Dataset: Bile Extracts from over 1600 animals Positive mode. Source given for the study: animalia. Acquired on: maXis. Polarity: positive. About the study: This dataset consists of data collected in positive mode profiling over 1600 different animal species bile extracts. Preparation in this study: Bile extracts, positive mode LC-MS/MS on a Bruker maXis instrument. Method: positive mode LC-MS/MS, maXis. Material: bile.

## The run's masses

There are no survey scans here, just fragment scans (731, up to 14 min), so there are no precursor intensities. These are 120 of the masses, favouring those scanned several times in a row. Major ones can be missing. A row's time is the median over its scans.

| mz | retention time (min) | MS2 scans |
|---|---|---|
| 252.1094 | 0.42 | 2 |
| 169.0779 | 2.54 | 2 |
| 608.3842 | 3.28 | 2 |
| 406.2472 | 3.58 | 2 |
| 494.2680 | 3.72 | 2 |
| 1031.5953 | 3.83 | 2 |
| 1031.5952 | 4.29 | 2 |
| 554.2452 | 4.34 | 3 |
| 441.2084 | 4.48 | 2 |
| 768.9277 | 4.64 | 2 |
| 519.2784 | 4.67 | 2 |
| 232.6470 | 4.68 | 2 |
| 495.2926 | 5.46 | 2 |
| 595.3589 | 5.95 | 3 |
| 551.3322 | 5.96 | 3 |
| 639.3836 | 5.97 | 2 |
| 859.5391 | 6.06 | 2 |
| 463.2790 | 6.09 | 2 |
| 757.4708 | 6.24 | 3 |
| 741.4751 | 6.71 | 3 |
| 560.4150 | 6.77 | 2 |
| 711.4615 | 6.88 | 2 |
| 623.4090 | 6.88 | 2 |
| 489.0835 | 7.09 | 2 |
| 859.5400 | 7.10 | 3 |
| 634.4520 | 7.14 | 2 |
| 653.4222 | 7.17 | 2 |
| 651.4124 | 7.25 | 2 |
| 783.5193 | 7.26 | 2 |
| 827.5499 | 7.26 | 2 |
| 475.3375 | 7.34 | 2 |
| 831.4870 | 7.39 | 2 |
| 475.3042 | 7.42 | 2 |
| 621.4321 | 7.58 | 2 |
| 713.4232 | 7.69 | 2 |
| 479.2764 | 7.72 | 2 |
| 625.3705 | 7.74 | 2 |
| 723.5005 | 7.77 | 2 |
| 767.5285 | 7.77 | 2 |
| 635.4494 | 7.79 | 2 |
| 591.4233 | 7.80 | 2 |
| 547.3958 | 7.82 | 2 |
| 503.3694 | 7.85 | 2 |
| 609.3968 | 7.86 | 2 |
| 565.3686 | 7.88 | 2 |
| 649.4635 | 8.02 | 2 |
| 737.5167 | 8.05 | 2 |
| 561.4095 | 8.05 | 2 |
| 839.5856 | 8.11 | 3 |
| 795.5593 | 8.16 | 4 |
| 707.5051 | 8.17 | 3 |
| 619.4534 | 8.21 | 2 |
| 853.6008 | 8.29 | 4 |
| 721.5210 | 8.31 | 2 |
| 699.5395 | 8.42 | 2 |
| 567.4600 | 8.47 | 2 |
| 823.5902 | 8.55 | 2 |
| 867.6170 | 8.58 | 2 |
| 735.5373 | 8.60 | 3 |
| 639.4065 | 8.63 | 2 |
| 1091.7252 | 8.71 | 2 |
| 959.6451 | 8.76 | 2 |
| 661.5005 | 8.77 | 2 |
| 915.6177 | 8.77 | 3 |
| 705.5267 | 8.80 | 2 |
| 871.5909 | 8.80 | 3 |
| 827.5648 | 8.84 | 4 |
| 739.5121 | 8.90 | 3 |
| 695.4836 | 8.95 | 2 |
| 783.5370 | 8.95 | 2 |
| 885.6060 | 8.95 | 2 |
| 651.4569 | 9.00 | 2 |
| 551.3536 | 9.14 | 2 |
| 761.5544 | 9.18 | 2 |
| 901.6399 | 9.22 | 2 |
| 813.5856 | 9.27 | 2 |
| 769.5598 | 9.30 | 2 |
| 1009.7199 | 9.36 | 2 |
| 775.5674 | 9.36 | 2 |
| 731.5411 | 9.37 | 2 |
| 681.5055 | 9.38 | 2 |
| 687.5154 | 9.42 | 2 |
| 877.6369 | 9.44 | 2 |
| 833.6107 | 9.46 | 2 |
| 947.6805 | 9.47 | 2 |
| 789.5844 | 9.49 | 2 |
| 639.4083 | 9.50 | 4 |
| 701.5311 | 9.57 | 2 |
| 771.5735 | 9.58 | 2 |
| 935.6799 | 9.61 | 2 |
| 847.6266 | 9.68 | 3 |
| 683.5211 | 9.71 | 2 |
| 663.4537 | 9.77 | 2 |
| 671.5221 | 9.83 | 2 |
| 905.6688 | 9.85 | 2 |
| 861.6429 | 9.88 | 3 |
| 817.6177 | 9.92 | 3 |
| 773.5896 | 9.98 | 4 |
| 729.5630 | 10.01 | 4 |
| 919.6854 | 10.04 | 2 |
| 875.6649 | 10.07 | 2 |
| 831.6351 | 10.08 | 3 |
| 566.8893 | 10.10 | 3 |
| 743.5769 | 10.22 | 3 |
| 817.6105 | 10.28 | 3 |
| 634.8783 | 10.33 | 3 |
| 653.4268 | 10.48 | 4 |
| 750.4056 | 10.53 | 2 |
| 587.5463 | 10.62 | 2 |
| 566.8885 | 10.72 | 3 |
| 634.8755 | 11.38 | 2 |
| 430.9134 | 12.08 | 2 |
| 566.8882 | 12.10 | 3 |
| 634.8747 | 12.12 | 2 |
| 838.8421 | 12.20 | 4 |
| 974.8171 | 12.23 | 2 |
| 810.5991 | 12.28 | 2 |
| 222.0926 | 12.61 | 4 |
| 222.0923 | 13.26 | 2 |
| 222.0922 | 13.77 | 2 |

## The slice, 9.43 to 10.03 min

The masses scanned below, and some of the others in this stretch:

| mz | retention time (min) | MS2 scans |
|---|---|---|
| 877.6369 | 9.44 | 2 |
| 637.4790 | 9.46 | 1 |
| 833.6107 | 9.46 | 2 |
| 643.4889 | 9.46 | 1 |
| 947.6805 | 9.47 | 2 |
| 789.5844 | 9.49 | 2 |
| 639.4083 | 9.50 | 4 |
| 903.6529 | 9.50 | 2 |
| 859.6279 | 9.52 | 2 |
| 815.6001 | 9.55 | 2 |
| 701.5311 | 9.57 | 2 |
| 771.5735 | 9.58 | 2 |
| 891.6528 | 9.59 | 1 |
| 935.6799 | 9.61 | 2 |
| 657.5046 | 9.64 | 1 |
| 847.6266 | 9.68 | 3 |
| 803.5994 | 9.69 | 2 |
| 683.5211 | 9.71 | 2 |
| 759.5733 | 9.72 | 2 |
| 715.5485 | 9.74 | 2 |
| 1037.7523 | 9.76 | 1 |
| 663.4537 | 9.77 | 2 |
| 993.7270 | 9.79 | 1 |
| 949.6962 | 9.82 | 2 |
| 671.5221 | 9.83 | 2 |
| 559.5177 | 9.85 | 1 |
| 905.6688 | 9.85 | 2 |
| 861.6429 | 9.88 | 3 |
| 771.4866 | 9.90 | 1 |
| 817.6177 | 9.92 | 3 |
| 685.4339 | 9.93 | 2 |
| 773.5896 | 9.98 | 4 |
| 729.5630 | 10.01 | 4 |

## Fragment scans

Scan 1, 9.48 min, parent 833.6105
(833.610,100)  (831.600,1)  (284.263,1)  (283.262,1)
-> Tentative composition C48H86N2O7P+. This ion alone may not settle the call.
Fragment ions: 283.262 C18H35O2+ | 833.610 C48H86N2O7P+ (precursor)

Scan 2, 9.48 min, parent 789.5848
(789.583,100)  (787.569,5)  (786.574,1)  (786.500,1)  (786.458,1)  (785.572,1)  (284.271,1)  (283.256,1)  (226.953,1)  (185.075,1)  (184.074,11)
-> Tentative composition C46H82N2O6P+.

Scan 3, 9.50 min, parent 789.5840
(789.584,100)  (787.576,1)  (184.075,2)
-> Ion C46H82N2O6P+, likely [M+H]+ of C46H81N2O6P; structure open. Class: Sphingolipids. This scan alone may not settle the call.
Fragment ions: 184.075 C12H10NO+ | 789.584 C46H82N2O6P+ (precursor)

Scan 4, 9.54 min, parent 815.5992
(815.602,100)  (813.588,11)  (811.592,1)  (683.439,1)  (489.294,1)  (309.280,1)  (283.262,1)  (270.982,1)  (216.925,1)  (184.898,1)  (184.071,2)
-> Tentative composition C48H84N2O6P+. This scan alone may not settle the call.

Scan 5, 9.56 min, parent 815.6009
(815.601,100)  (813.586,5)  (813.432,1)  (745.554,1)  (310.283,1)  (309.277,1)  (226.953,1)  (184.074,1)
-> Tentative composition C48H84N2O6P+. This scan alone may not settle the call.

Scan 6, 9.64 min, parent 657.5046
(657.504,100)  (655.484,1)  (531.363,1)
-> Tentative composition C39H70NaO6+. This scan alone may not settle the call.
Fragment ions: 531.363 C30H52NaO6+ | 657.504 C39H70NaO6+ (precursor)

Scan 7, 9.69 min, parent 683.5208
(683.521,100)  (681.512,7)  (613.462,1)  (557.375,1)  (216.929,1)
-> Tentative composition C36H72N2NaO8+. This ion alone may not settle the call.

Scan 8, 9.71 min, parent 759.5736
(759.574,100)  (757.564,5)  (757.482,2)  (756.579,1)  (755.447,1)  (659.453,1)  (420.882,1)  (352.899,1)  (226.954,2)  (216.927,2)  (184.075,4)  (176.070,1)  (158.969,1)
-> Tentative composition C42H81NO8P+. The selected precursor is its M+1 isotope peak.

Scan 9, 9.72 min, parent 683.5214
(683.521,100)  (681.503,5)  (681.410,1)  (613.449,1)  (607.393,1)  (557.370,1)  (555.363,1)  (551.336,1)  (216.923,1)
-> Tentative composition C36H72N2NaO8+. This ion alone may not settle the call.

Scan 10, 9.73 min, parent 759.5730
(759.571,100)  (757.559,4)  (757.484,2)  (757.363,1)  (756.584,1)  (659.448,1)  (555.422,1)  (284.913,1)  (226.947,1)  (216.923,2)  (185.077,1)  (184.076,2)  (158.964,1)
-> Tentative composition C42H81NO8P+. The selected precursor is its M+1 isotope peak.

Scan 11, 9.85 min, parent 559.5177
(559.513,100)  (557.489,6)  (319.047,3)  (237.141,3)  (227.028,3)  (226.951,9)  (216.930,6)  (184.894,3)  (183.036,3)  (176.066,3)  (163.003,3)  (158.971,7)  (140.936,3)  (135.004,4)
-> Likely inorganic or metal-containing ion. This scan alone may not settle the call.

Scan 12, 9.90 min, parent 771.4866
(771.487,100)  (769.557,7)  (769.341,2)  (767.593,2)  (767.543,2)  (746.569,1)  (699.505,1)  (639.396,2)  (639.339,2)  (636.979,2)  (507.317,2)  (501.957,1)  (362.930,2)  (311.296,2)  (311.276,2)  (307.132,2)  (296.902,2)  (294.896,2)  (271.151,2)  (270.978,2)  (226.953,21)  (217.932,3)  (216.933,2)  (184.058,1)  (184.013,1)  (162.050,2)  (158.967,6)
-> Tentative composition C43H73NaO8P+. This ion alone may not settle the call.

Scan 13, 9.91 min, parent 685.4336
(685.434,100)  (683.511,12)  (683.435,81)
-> The ion is C42H63NaO4P+. This ion alone may not settle the call.

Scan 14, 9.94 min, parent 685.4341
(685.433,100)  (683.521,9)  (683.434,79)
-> The ion is C42H63NaO4P+. This ion alone may not settle the call.

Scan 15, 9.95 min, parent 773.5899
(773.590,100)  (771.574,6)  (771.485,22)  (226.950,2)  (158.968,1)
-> Tentative composition C43H83NO8P+. The selected precursor is its M+1 isotope peak.

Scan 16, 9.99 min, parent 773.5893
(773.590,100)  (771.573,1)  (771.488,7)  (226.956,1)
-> Tentative composition C43H83NO8P+. The selected precursor is its M+1 isotope peak.

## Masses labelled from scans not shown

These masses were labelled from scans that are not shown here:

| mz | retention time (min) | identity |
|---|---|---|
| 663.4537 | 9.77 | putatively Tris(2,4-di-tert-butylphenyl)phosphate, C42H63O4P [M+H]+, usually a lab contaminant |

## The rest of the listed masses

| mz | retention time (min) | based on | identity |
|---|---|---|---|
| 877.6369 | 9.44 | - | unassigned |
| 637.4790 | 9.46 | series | likely an ethoxylated polymer, one of a series with steps of C2H4O |
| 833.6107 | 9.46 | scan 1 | tentatively C48H86N2O7P+ |
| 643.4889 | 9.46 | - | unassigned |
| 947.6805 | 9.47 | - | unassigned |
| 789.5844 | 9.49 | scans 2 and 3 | probably C46H81N2O6P [M+H]+ |
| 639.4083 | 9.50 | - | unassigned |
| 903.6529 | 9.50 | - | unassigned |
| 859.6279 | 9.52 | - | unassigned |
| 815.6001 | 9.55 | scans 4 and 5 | tentatively C48H84N2O6P+ |
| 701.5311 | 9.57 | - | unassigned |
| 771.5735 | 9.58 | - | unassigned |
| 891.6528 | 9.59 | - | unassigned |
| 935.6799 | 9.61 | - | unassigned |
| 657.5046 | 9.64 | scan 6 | tentatively C39H70NaO6+ |
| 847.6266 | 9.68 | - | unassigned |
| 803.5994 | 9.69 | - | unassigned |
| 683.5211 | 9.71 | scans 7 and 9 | tentatively C36H72N2NaO8+ |
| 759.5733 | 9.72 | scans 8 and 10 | perhaps an isotope peak of C42H81NO8P+ |
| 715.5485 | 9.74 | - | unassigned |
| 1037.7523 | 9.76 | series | likely an ethoxylated polymer, one of a series with steps of C2H4O |
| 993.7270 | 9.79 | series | likely an ethoxylated polymer, one of a series with steps of C2H4O |
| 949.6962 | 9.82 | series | likely an ethoxylated polymer, one of a series with steps of C2H4O |
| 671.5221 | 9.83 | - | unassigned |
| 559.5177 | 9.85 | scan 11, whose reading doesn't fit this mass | unassigned |
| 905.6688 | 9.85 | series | likely an ethoxylated polymer, one of a series with steps of C2H4O |
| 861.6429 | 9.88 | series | likely an ethoxylated polymer, one of a series with steps of C2H4O |
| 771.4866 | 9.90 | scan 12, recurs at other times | tentatively C43H73NaO8P+ (perhaps background, or a peak's tail) |
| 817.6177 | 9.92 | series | likely an ethoxylated polymer, one of a series with steps of C2H4O |
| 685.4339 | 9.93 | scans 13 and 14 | probably C42H63NaO4P+ |
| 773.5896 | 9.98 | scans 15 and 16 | perhaps an isotope peak of C43H83NO8P+, in a PEG-type series, so probably a contaminant |
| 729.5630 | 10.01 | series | likely an ethoxylated polymer, one of a series with steps of C2H4O |